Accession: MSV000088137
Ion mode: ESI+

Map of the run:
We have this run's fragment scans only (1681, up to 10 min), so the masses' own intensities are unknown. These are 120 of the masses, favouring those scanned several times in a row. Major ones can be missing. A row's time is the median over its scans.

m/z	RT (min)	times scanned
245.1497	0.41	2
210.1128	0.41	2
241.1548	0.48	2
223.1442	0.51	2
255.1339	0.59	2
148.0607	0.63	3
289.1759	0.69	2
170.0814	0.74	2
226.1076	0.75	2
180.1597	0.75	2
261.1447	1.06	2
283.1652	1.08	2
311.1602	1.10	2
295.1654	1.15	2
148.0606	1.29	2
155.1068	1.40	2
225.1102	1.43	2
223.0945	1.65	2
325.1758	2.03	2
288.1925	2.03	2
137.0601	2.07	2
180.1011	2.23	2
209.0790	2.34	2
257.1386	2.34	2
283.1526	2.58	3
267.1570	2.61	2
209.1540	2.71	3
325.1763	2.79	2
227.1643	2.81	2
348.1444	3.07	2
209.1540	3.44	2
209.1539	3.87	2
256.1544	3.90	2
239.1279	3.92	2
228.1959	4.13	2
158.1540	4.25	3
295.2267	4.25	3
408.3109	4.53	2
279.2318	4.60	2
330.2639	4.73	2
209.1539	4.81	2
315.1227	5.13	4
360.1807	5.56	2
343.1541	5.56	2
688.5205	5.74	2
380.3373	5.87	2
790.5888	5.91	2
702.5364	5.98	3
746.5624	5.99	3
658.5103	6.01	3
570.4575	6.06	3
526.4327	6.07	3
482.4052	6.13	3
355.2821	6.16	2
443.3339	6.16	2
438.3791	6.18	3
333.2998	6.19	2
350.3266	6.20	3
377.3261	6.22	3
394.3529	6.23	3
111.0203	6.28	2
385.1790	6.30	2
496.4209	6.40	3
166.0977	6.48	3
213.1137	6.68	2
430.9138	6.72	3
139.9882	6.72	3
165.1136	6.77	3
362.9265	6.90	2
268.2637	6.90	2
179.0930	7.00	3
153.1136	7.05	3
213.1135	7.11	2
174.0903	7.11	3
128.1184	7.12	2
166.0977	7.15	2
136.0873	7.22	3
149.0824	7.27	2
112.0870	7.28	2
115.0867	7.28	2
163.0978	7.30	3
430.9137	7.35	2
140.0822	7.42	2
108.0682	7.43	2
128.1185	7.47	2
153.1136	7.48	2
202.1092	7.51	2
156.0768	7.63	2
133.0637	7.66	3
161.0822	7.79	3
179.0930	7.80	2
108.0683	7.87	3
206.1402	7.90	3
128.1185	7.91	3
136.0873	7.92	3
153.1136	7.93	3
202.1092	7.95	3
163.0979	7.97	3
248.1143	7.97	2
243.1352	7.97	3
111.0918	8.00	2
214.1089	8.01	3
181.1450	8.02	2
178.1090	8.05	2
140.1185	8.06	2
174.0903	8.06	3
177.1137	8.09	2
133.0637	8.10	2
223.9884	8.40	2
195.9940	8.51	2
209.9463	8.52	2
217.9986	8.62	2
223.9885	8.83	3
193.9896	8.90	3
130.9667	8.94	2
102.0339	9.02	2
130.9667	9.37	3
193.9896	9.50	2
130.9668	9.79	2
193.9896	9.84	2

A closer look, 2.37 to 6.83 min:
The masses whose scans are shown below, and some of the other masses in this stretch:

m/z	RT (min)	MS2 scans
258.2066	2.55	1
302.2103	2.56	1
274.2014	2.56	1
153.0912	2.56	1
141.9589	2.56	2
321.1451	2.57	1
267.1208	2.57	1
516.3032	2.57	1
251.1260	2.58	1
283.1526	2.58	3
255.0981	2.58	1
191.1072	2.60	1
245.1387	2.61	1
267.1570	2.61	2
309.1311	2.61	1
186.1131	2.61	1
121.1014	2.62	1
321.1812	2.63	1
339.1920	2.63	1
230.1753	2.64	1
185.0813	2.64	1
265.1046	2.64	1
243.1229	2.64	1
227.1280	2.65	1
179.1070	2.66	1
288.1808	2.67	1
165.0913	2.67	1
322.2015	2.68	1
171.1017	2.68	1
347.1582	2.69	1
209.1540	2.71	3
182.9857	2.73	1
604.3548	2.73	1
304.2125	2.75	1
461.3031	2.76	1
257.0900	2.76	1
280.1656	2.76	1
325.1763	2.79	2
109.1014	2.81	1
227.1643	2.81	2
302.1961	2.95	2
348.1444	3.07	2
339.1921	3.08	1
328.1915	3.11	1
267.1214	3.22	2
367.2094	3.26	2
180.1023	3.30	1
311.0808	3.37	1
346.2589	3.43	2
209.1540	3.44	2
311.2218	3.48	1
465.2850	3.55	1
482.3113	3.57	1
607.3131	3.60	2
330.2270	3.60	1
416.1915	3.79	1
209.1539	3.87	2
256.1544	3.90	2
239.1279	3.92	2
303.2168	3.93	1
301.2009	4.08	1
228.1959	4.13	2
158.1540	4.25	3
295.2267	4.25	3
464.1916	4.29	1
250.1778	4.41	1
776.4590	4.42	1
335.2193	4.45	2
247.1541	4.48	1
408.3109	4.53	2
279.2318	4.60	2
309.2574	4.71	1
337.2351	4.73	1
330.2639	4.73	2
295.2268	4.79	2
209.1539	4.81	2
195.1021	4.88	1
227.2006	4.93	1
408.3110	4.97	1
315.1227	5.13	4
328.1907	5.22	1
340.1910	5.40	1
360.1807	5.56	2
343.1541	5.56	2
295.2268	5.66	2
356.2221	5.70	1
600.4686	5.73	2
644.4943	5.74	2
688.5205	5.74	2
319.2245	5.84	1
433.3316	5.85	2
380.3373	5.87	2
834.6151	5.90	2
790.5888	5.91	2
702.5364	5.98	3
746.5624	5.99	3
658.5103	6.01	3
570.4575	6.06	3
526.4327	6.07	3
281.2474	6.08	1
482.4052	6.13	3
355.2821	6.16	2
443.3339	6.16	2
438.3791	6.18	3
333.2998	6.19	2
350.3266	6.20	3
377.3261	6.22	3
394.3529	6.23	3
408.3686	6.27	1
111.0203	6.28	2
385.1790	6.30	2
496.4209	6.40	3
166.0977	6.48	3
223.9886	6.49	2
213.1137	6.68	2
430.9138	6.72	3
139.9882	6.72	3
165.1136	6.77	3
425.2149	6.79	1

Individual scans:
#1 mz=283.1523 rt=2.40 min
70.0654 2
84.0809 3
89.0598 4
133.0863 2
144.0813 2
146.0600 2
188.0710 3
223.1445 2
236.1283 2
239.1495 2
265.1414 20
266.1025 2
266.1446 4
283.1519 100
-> Neutral losses: H2O to 265.1414. By mass alone: 144.0813 C10H10N+, 133.0863 C6H13O3+, 89.0598 C4H9O2+, 84.0809 C5H10N+, 70.0654 C4H8N+.

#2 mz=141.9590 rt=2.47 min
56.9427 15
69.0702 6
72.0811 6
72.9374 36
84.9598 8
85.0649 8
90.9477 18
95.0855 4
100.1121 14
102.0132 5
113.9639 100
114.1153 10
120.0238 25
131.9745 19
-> Likely inorganic or metal-containing ion.

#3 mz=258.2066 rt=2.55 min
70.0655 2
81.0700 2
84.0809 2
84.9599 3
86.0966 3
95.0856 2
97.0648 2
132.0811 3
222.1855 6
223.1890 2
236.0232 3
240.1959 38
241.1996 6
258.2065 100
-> The ion is C14H28NO3+.
Fragment ions: 258.2065 precursor; 240.1959 C14H26NO2+ loss of H2O; 222.1855 C14H24NO+ loss of 2 H2O; 132.0811 C9H10N+; 97.0648 C6H9O+; 95.0856 C7H11+; 86.0966 C5H12N+; 84.0809 C5H10N+; 81.0700 C6H9+; 70.0655 C4H8N+

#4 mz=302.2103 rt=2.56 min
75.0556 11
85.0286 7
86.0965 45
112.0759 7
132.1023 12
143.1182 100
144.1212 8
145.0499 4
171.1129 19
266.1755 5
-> Tentative composition C14H28N3O4+.
Fragment ions: 171.1129 C8H15N2O2+; 145.0499 C6H9O4+; 143.1182 C7H15N2O+; 132.1023 C6H14NO2+; 112.0759 C6H10NO+; 86.0965 C5H12N+; 85.0286 C4H5O2+; 75.0556 C2H7N2O+

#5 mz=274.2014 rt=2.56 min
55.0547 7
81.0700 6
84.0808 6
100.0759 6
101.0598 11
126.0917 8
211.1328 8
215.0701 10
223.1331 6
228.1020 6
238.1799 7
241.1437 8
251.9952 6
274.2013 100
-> Tentative composition C14H28NO4+.
Fragment ions: 274.2013 precursor; 238.1799 C14H24NO2+ loss of 2 H2O; 211.1328 C12H19O3+; 126.0917 C7H12NO+; 101.0598 C5H9O2+; 100.0759 C5H10NO+; 84.0808 C5H10N+; 81.0700 C6H9+; 55.0547 C4H7+

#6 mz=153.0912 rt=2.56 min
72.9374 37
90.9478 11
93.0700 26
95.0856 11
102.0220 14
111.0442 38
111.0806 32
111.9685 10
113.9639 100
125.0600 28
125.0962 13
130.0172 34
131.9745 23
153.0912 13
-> The ion is C9H13O2+. Some main peaks are unassigned, so the spectrum may be mixed.

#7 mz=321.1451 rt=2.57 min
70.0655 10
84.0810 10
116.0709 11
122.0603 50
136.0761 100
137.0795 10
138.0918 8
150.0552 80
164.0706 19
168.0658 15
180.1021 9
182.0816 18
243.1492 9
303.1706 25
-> Tentative composition C16H21N2O5+. This spectrum alone may not be enough to confirm it.
Fragment ions: 243.1492 C15H19N2O+ loss of CH2O4; 182.0816 C9H12NO3+; 180.1021 C10H14NO2+; 168.0658 C8H10NO3+; 164.0706 C9H10NO2+; 150.0552 C8H8NO2+; 138.0918 C8H12NO+; 136.0761 C8H10NO+; 122.0603 C7H8NO+; 116.0709 C5H10NO2+; 84.0810 C5H10N+; 70.0655 C4H8N+

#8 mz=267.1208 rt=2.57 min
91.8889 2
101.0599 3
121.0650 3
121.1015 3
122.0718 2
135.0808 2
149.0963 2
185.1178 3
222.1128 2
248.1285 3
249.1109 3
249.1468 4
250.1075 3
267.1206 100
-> Likely formula C12H20O5 ([M+Na]+, ion C12H20NaO5+). This scan alone may not settle the call.
Fragment ions: 267.1206 precursor; 249.1109 C12H18NaO4+ loss of H2O; 185.1178 C10H17O3+ loss of C2H3NaO2; 149.0963 C10H13O+; 135.0808 C9H11O+; 122.0718 C8H10O+•; 121.1015 C9H13+; 121.0650 C8H9O+; 101.0599 C5H9O2+

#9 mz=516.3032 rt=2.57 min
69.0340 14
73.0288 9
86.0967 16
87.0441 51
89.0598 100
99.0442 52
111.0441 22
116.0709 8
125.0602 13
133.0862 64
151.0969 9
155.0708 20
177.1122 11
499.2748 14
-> Tentative composition C22H46NO12+.
Fragment ions: 499.2748 C22H43O12+ loss of NH3; 177.1122 C8H17O4+; 155.0708 C8H11O3+; 151.0969 C6H15O4+; 133.0862 C6H13O3+; 125.0602 C7H9O2+; 111.0441 C6H7O2+; 99.0442 C5H7O2+; 89.0598 C4H9O2+; 87.0441 C4H7O2+; 73.0288 C3H5O2+; 69.0340 C4H5O+
Possible structures for C22H42O12 [M+NH4]+ (probability): OCCOCCOCCOCCOC1COC2C(OCCOCCOCCOCCO)COC12 (28%); O=C(CCCCC(=O)OCCOCCOCCOCCO)OCCOCCOCCOCCO (6%); OCCOCCOCCOCCOCCOC1COC2C(OCCOCCOCCO)COC12 (in silico) (3%); other (63%)

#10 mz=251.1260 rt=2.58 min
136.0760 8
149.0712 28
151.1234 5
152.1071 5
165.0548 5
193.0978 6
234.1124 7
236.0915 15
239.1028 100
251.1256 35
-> Tentative composition C12H20NaO4+. This scan alone may not settle the call. Some main peaks are unassigned, so the spectrum may be mixed.

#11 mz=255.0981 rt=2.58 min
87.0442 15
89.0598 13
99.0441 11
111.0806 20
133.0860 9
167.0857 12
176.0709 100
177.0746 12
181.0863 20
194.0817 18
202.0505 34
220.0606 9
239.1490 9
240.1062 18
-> Tentative composition C11H15N2O5+.
Fragment ions: 220.0606 C11H10NO4+ loss of H2O + NH3; 202.0505 C11H8NO3+ loss of 2 H2O + NH3; 194.0817 C10H12NO3+ loss of CH3NO2; 181.0863 C10H13O3+ loss of CH2N2O2; 176.0709 C10H10NO2+ loss of CH5NO3; 111.0806 C7H11O+; 99.0441 C5H7O2+; 89.0598 C4H9O2+; 87.0442 C4H7O2+

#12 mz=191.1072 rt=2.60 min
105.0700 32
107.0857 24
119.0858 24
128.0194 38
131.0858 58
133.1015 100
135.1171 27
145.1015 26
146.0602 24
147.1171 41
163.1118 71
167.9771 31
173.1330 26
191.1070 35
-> The ion is C12H15O2+.
Fragment ions: 191.1070 precursor; 163.1118 C11H15O+ loss of CO; 147.1171 C11H15+ loss of CO2; 145.1015 C11H13+ loss of CH2O2; 135.1171 C10H15+ loss of C2O2; 133.1015 C10H13+ loss of C2H2O2; 131.0858 C10H11+ loss of C2H4O2; 119.0858 C9H11+ loss of C3H4O2; 107.0857 C8H11+ loss of C4H4O2; 105.0700 C8H9+ loss of C4H6O2

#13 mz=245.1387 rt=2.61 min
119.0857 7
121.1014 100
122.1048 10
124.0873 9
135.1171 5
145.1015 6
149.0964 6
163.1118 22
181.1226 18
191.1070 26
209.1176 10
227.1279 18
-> Appears at about the same time as scan 8, and the two masses fit one molecule, C12H20O5, as [M+Na]+ there and [M+H]+ here. The ion is then C12H21O5+.
Fragment ions: 227.1279 C12H19O4+ loss of H2O; 209.1176 C12H17O3+ loss of 2 H2O; 191.1070 C12H15O2+ loss of 3 H2O; 181.1226 C11H17O2+ loss of CH2O2 + H2O; 163.1118 C11H15O+; 149.0964 C10H13O+; 145.1015 C11H13+; 135.1171 C10H15+; 121.1014 C9H13+; 119.0857 C9H11+

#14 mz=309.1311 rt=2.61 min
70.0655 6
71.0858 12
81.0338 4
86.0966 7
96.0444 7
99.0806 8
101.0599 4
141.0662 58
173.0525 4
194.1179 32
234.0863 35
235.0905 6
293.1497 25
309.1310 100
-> Formula candidates: C12H17N6O4+ 0.78. If right, neutral C12H16N6O4, [M+H]+. Assuming C12H17N6O4+: fragments: 141.0662 C6H9N2O2+, 101.0599 C5H9O2+, 99.0806 C6H11O+, 96.0444 C5H6NO+, 86.0966 C5H12N+, 81.0338 C5H5O+, 71.0858 C5H11+, 70.0655 C4H8N+.

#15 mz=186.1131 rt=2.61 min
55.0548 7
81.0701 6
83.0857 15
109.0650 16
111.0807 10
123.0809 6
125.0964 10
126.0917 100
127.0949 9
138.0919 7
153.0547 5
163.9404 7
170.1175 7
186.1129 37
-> Tentative composition C9H16NO3+. This scan alone may not settle the call.
Fragment ions: 186.1129 precursor; 138.0919 C8H12NO+ loss of CH4O2; 126.0917 C7H12NO+ loss of C2H4O2; 125.0964 C8H13O+ loss of CH3NO2; 123.0809 C8H11O+ loss of CH5NO2; 111.0807 C7H11O+ loss of C2H5NO2; 109.0650 C7H9O+ loss of C2H7NO2; 83.0857 C6H11+; 81.0701 C6H9+; 55.0548 C4H7+

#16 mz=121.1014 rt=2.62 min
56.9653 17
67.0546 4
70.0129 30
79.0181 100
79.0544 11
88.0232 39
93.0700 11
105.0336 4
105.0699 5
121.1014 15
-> The ion is C9H13+. This scan alone may not settle the call. Some main peaks are unassigned, so the spectrum may be mixed.

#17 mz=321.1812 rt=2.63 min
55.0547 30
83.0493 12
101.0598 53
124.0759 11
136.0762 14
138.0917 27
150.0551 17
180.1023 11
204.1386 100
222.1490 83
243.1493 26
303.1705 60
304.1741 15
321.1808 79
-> Tentative composition C17H25N2O4+. This scan alone may not settle the call.
Fragment ions: 321.1808 precursor; 303.1705 C17H23N2O3+ loss of H2O; 243.1493 C15H19N2O+ loss of C2H6O3; 222.1490 C13H20NO2+ loss of C4H5NO2; 204.1386 C13H18NO+; 180.1023 C10H14NO2+; 150.0551 C8H8NO2+; 138.0917 C8H12NO+; 136.0762 C8H10NO+; 124.0759 C7H10NO+; 101.0598 C5H9O2+; 83.0493 C5H7O+; 55.0547 C4H7+

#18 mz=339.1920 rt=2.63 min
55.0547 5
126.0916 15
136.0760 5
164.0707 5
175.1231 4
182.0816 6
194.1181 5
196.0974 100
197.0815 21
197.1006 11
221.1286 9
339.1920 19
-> Tentative composition C17H27N2O5+. This ion alone may not settle the call.
Fragment ions: 339.1920 precursor; 221.1286 C12H17N2O2+; 197.0815 C10H13O4+; 196.0974 C10H14NO3+; 194.1181 C11H16NO2+; 182.0816 C9H12NO3+; 175.1231 C11H15N2+; 164.0707 C9H10NO2+; 136.0760 C8H10NO+; 126.0916 C7H12NO+; 55.0547 C4H7+

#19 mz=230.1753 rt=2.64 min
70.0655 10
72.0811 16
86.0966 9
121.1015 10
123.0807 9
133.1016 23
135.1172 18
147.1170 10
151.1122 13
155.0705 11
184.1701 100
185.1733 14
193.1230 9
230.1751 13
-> The ion is C12H24NO3+.
Fragment ions: 230.1751 precursor; 184.1701 C11H22NO+ loss of CH2O2; 151.1122 C10H15O+; 147.1170 C11H15+; 135.1172 C10H15+; 133.1016 C10H13+; 123.0807 C8H11O+; 121.1015 C9H13+; 86.0966 C5H12N+; 72.0811 C4H10N+; 70.0655 C4H8N+

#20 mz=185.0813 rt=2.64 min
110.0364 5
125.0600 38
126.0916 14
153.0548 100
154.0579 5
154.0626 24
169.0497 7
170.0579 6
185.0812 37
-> Likely formula C9H12O4 ([M+H]+, ion C9H13O4+).
Fragment ions: 185.0812 precursor; 169.0497 C8H9O4+ loss of CH4; 154.0626 C8H10O3+•; 153.0548 C8H9O3+ loss of CH4O; 125.0600 C7H9O2+ loss of C2H4O2
Possible structures for C9H12O4 [M+H]+ (probability): 2,4,5-trimethoxyphenol, COc1cc(OC)c(OC)cc1O (20%); 3,4,5-Trimethoxyphenol, COc1cc(O)cc(OC)c1OC (8%); other (72%)

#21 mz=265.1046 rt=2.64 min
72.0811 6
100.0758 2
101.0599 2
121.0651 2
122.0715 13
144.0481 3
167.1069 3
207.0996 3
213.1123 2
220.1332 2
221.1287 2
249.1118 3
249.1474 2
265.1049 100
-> Tentative composition C12H18NaO5+. This scan alone may not settle the call.

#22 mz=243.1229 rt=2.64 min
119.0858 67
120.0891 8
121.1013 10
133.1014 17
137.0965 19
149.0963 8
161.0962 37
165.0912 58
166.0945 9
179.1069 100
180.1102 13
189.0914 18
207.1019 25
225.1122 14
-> The ion is C12H19O5+.
Fragment ions: 225.1122 C12H17O4+ loss of H2O; 207.1019 C12H15O3+ loss of 2 H2O; 189.0914 C12H13O2+ loss of 3 H2O; 179.1069 C11H15O2+ loss of CH2O2 + H2O; 165.0912 C10H13O2+ loss of C2H6O3; 161.0962 C11H13O+; 149.0963 C10H13O+ loss of C2H6O4; 137.0965 C9H13O+; 133.1014 C10H13+; 121.1013 C9H13+; 119.0858 C9H11+

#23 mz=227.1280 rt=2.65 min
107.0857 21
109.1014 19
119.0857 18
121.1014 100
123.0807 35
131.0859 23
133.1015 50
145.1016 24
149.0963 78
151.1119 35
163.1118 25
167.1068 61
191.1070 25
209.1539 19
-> The ion is C12H19O4+.
Fragment ions: 191.1070 C12H15O2+ loss of 2 H2O; 167.1068 C10H15O2+ loss of C2H4O2; 163.1118 C11H15O+ loss of CH2O2 + H2O; 151.1119 C10H15O+ loss of C2H4O3; 149.0963 C10H13O+ loss of C2H6O3; 145.1016 C11H13+; 133.1015 C10H13+ loss of C2H6O4; 131.0859 C10H11+; 123.0807 C8H11O+; 121.1014 C9H13+; 119.0857 C9H11+; 109.1014 C8H13+; 107.0857 C8H11+

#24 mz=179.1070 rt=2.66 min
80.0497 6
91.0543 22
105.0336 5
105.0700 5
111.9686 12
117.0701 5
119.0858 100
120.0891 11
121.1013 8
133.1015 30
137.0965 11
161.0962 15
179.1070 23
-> Likely formula C11H14O2 ([M+H]+, ion C11H15O2+).
Fragment ions: 179.1070 precursor; 161.0962 C11H13O+ loss of H2O; 137.0965 C9H13O+ loss of C2H2O; 133.1015 C10H13+ loss of CH2O2; 121.1013 C9H13+ loss of C2H2O2; 119.0858 C9H11+ loss of C2H4O2; 117.0701 C9H9+ loss of C2H6O2; 105.0700 C8H9+ loss of C3H6O2; 105.0336 C7H5O+ loss of C4H10O; 91.0543 C7H7+ loss of C4H8O2

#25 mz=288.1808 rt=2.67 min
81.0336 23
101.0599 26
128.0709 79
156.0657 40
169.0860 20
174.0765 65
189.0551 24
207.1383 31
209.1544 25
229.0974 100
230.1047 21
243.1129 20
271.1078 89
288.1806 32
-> The ion is C14H26NO5+. This scan alone may not settle the call.
Fragment ions: 288.1806 precursor; 209.1544 C13H21O2+ loss of CH5NO3; 207.1383 C13H19O2+; 174.0765 C7H12NO4+; 169.0860 C9H13O3+; 156.0657 C7H10NO3+; 128.0709 C6H10NO2+; 101.0599 C5H9O2+; 81.0336 C5H5O+
Possible structures for C14H25NO5 [M+H]+ (probability): CC(C)(C)OC(=O)N1CCCC(C(=O)OCCCO)C1 (in silico) (10%); COCCOC(=O)C1CCCN(C(=O)OC(C)(C)C)C1 (in silico) (5%); other (85%)

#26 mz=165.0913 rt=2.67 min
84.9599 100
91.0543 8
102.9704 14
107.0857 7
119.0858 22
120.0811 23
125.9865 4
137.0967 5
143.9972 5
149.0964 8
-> Neutral losses: CH2O2 to 119.0858. By mass alone: 149.0964 C10H13O+, 137.0967 C9H13O+, 120.0811 C8H10N+, 119.0858 C9H11+, 107.0857 C8H11+, 91.0543 C7H7+.

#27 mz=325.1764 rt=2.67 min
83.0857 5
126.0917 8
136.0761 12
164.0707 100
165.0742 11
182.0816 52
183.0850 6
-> Tentative composition C16H25N2O5+. This scan alone may not settle the call.
Fragment ions: 182.0816 C9H12NO3+; 164.0707 C9H10NO2+; 136.0761 C8H10NO+; 126.0917 C7H12NO+; 83.0857 C6H11+

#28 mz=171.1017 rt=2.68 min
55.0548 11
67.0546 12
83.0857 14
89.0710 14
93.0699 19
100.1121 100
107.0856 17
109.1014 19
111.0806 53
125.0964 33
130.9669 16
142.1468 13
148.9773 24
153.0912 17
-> Likely formula C9H14O3 ([M+H]+, ion C9H15O3+).
Fragment ions: 153.0912 C9H13O2+ loss of H2O; 125.0964 C8H13O+ loss of CH2O2; 111.0806 C7H11O+ loss of C2H4O2; 109.1014 C8H13+ loss of CH2O3; 107.0856 C8H11+ loss of CH2O2 + H2O; 93.0699 C7H9+ loss of C2H6O3; 83.0857 C6H11+ loss of C3H4O3; 67.0546 C5H7+; 55.0548 C4H7+

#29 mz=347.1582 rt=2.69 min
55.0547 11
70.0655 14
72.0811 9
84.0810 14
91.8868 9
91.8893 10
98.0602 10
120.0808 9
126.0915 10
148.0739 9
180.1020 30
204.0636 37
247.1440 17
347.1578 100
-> Tentative composition C16H24N2NaO5+. This ion alone may not settle the call.
Fragment ions: 347.1578 precursor; 247.1440 C14H19N2O2+; 204.0636 C9H11NNaO3+; 180.1020 C10H14NO2+; 148.0739 C7H11NNaO+; 126.0915 C7H12NO+; 120.0808 C8H10N+; 98.0602 C5H8NO+; 84.0810 C5H10N+; 72.0811 C4H10N+; 70.0655 C4H8N+; 55.0547 C4H7+

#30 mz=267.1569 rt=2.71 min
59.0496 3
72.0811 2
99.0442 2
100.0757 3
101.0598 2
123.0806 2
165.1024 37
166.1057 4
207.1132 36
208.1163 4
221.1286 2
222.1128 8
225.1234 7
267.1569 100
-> Tentative composition C13H24NaO4+. This scan alone may not settle the call.

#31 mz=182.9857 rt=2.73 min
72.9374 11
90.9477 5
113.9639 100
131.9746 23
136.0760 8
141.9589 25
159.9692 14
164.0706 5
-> Likely inorganic or metal-containing ion.

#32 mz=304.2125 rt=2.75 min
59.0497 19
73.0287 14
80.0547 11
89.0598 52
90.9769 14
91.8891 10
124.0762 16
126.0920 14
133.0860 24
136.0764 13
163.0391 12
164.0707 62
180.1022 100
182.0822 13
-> Tentative composition C15H30NO5+. This ion alone may not settle the call.
Fragment ions: 164.0707 C9H10NO2+; 133.0860 C6H13O3+; 89.0598 C4H9O2+; 73.0287 C3H5O2+; 59.0497 C3H7O+

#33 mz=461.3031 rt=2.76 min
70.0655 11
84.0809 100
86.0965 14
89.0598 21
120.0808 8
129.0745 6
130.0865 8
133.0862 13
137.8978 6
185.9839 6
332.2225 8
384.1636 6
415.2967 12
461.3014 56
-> By mass alone: 133.0862 C6H13O3+, 130.0865 C6H12NO2+, 120.0808 C8H10N+, 89.0598 C4H9O2+, 86.0965 C5H12N+, 84.0809 C5H10N+, 70.0655 C4H8N+.

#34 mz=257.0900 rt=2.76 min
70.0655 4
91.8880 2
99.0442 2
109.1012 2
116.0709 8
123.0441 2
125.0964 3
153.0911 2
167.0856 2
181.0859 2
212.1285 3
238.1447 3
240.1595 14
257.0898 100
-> The ion is C12H14N2NaO3+. This ion alone may not settle the call.
Fragment ions: 257.0898 precursor; 181.0859 C10H13O3+ loss of C2HN2Na; 153.0911 C9H13O2+; 125.0964 C8H13O+; 123.0441 C7H7O2+; 116.0709 C5H10NO2+; 109.1012 C8H13+; 99.0442 C5H7O2+; 70.0655 C4H8N+

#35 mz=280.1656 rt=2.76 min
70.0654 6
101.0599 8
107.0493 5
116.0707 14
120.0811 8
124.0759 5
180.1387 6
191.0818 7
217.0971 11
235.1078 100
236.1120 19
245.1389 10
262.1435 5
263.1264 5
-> Tentative composition C14H22N3O3+.
Fragment ions: 235.1078 C12H15N2O3+ loss of C2H7N; 217.0971 C12H13N2O2+; 191.0818 C10H11N2O2+ loss of C4H11NO; 180.1387 C11H18NO+; 124.0759 C7H10NO+; 120.0811 C8H10N+; 116.0707 C5H10NO2+; 107.0493 C7H7O+; 101.0599 C5H9O2+; 70.0654 C4H8N+

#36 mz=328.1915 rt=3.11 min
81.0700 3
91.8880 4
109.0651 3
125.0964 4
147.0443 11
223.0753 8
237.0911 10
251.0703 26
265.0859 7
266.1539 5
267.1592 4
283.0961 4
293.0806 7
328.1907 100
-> By mass alone: 125.0964 C8H13O+, 109.0651 C7H9O+, 81.0700 C6H9+.

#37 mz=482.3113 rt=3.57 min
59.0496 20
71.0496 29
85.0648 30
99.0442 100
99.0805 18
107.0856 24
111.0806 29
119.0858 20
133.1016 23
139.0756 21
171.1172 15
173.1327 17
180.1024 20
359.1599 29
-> The ion is C26H44NO7+. This scan alone may not settle the call.
Fragment ions: 180.1024 C10H14NO2+; 173.1327 C13H17+; 171.1172 C13H15+; 139.0756 C8H11O2+; 133.1016 C10H13+; 119.0858 C9H11+; 111.0806 C7H11O+; 107.0856 C8H11+; 99.0805 C6H11O+; 99.0442 C5H7O2+; 85.0648 C5H9O+; 71.0496 C4H7O+; 59.0496 C3H7O+

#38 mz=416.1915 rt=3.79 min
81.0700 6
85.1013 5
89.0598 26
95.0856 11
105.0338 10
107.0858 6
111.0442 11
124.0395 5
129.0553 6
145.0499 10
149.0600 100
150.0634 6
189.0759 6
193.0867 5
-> Likely formula C19H26O9 ([M+NH4]+, ion C19H30NO9+). Class: Benzene and substituted derivatives. This scan alone may not settle the call.
Fragment ions: 193.0867 C11H13O3+; 189.0759 C8H13O5+; 149.0600 C9H9O2+; 145.0499 C6H9O4+; 129.0553 C6H9O3+; 111.0442 C6H7O2+; 107.0858 C8H11+; 105.0338 C7H5O+; 95.0856 C7H11+; 89.0598 C4H9O2+; 85.1013 C6H13+; 81.0700 C6H9+

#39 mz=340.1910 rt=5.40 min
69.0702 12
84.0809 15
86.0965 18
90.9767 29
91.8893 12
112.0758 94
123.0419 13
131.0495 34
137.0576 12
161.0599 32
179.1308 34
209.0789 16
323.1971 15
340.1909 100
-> Tentative composition C21H26NO3+.
Fragment ions: 340.1909 precursor; 179.1308 C11H17NO+•; 161.0599 C10H9O2+; 131.0495 C9H7O+; 112.0758 C6H10NO+; 86.0965 C5H12N+; 84.0809 C5H10N+; 69.0702 C5H9+

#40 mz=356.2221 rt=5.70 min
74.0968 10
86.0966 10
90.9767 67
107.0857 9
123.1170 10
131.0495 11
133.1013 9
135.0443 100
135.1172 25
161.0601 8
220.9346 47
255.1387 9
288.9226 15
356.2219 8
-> The ion is C22H30NO3+. This scan alone may not settle the call.
Fragment ions: 356.2219 precursor; 255.1387 C17H19O2+; 161.0601 C10H9O2+; 135.1172 C10H15+; 135.0443 C8H7O2+; 133.1013 C10H13+; 131.0495 C9H7O+; 123.1170 C9H15+; 107.0857 C8H11+; 86.0966 C5H12N+; 74.0968 C4H12N+

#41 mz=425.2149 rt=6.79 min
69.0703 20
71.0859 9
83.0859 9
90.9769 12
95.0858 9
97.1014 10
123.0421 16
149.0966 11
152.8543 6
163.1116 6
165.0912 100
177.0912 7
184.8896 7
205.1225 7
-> Formula candidates: C20H34NaO8+ 0.62. If right, neutral C20H34O8, [M+Na]+. Assuming C20H34NaO8+: assigned product ions: 205.1225 C13H17O2+, 177.0912 C11H13O2+, 165.0912 C10H13O2+, 163.1116 C11H15O+, 149.0966 C10H13O+, 123.0421 C5H8NaO2+, 97.1014 C7H13+, 95.0858 C7H11+, 83.0859 C6H11+, 71.0859 C5H11+, 69.0703 C5H9+.

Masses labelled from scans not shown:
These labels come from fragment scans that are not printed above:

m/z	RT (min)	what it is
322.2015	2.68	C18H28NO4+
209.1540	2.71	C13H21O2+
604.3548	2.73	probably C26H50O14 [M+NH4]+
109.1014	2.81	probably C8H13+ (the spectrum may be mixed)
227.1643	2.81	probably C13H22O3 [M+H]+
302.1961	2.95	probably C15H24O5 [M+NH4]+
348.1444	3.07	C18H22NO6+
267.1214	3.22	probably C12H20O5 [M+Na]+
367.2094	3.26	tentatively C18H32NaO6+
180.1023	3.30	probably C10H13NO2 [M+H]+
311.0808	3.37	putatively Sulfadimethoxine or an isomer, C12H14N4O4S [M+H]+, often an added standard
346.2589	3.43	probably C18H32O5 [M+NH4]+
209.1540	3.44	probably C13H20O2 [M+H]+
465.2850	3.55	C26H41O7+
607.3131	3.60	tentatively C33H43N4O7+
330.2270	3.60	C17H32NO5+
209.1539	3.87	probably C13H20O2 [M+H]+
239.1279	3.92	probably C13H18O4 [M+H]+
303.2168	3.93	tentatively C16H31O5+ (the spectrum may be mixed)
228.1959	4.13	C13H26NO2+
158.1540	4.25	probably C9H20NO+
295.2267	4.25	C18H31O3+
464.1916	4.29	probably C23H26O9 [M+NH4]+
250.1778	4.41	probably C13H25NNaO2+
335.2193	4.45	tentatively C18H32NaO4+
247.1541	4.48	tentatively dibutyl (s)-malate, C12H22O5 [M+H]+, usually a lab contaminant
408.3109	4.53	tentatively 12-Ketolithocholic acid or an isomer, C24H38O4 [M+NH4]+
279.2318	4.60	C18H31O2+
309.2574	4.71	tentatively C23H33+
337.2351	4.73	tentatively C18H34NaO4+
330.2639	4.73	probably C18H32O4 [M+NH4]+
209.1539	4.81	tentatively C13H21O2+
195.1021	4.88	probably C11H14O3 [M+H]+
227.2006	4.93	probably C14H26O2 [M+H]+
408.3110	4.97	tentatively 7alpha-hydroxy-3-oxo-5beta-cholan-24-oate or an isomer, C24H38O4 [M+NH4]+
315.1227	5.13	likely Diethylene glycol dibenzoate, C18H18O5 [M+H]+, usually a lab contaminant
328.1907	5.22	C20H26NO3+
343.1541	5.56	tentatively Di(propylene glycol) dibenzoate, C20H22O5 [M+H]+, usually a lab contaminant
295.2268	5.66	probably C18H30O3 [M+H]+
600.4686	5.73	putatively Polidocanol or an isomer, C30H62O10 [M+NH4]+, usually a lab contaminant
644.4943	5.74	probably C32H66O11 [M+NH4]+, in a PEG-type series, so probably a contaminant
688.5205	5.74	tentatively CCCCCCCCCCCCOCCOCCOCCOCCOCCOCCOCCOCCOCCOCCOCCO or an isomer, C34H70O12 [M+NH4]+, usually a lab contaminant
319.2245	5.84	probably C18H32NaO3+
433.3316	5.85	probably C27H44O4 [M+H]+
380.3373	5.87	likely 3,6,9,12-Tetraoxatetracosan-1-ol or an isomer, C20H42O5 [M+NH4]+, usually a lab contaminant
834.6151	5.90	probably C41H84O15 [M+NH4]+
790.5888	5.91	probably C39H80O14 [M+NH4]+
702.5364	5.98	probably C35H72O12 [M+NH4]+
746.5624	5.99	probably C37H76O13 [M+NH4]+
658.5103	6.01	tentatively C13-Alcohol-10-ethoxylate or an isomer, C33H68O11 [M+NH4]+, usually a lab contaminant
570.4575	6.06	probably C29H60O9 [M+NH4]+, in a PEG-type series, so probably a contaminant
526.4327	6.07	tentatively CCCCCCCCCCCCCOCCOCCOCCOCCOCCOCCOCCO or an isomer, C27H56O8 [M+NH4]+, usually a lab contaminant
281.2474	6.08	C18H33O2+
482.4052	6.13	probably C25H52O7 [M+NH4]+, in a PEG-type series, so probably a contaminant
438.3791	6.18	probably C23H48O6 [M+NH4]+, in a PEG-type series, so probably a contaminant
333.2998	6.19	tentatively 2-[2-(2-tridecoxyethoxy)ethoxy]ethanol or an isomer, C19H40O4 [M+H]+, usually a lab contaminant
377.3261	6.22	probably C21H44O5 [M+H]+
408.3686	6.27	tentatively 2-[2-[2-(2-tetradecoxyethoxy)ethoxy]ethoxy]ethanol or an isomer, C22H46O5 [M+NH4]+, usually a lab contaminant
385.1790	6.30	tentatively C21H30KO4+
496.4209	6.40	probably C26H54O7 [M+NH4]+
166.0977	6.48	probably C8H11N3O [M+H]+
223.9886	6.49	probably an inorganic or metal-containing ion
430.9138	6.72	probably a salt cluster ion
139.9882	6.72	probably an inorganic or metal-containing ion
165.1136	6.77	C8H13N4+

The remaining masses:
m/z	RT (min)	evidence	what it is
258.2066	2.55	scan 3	C14H28NO3+
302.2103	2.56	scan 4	tentatively C14H28N3O4+
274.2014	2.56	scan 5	tentatively C14H28NO4+
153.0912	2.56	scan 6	probably C9H13O2+ (the spectrum may be mixed)
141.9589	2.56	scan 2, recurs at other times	probably an inorganic or metal-containing ion (perhaps background, or a peak's tail)
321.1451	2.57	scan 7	tentatively C16H21N2O5+
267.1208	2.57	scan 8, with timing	probably [M+Na]+ of the molecule that gives 245.1387 (C12H20O5)
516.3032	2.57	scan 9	tentatively C22H46NO12+
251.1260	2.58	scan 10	tentatively C12H20NaO4+ (the spectrum may be mixed)
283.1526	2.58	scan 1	unlabelled
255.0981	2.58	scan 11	tentatively C11H15N2O5+
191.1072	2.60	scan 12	C12H15O2+
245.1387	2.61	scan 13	probably C12H20O5 [M+H]+
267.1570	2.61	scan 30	tentatively C13H24NaO4+
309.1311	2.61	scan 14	unlabelled
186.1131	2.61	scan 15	tentatively C9H16NO3+
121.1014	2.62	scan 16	probably C9H13+ (the spectrum may be mixed)
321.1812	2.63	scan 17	tentatively C17H25N2O4+
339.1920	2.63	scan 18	tentatively C17H27N2O5+
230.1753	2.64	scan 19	C12H24NO3+
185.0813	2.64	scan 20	probably C9H12O4 [M+H]+
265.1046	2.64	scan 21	tentatively C12H18NaO5+
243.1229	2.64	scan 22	C12H19O5+
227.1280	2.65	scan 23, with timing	probably [M+H-H2O]+ of the molecule that gives 245.1387 (C12H20O5)
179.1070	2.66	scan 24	probably C11H14O2 [M+H]+
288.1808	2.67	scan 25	probably C14H26NO5+
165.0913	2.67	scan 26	unlabelled
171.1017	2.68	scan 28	probably C9H14O3 [M+H]+
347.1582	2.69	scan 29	tentatively C16H24N2NaO5+
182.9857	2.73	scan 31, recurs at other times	probably an inorganic or metal-containing ion (perhaps background, or a peak's tail)
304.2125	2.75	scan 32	tentatively C15H30NO5+
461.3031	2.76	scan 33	unlabelled
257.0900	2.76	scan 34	probably C12H14N2NaO3+
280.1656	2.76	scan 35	tentatively C14H22N3O3+
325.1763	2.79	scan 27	tentatively C16H25N2O5+
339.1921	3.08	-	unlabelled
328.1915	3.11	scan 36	unlabelled
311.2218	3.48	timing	probably [M+H-H2O]+ of the molecule that gives 346.2589 (C18H32O5)
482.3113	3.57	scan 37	probably C26H44NO7+
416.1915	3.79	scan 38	probably C19H26O9 [M+NH4]+
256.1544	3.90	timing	probably [M+NH4]+ of the molecule that gives 239.1279 (C13H18O4)
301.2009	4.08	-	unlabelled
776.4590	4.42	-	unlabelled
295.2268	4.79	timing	probably [M+H-H2O]+ of the molecule that gives 330.2639 (C18H32O4)
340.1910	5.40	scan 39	tentatively C21H26NO3+
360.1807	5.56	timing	probably [M+NH4]+ of the molecule that gives 343.1541 (tentatively Di(propylene glycol) dibenzoate), usually a lab contaminant
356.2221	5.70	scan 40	probably C22H30NO3+
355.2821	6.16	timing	probably [M+Na]+ of the molecule that gives 333.2998 (tentatively 2-[2-(2-tridecoxyethoxy)ethoxy]ethanol or an isomer), usually a lab contaminant
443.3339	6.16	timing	probably [M+Na]+ of the molecule that gives 438.3791 (C23H48O6), in a PEG-type series, so probably a contaminant
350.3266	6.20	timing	probably [M+NH4]+ of the molecule that gives 333.2998 (tentatively 2-[2-(2-tridecoxyethoxy)ethoxy]ethanol or an isomer), usually a lab contaminant
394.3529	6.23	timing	probably [M+NH4]+ of the molecule that gives 377.3261 (C21H44O5)
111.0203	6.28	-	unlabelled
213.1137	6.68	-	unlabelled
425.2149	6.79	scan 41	unlabelled

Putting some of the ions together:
- At 2.61 min, 3 masses probably come from one molecule, C12H20O5: 245.1387 [M+H]+, 267.1208 [M+Na]+ and 227.1280 [M+H-H2O]+.
- At 3.43 min, 2 masses probably come from one molecule, C18H32O5: 346.2589 [M+NH4]+ and 311.2218 [M+H-H2O]+.
- At 3.92 min, 2 masses probably come from one molecule, C13H18O4: 239.1279 [M+H]+ and 256.1544 [M+NH4]+.
- At 4.73 min, 2 masses probably come from one molecule, C18H32O4: 330.2639 [M+NH4]+ and 295.2268 [M+H-H2O]+.
- At 5.56 min, 2 masses probably come from one molecule, tentatively Di(propylene glycol) dibenzoate (C20H22O5), usually a lab contaminant: 343.1541 [M+H]+ and 360.1807 [M+NH4]+.
- At 6.18 min, 2 masses probably come from one molecule, C23H48O6, in a PEG-type series, so probably a contaminant: 438.3791 [M+NH4]+ and 443.3339 [M+Na]+.
- At 6.19 min, 3 masses probably come from one molecule, tentatively 2-[2-(2-tridecoxyethoxy)ethoxy]ethanol or an isomer (C19H40O4), usually a lab contaminant: 333.2998 [M+H]+, 355.2821 [M+Na]+ and 350.3266 [M+NH4]+.
- At 6.22 min, 2 masses probably come from one molecule, C21H44O5: 377.3261 [M+H]+ and 394.3529 [M+NH4]+.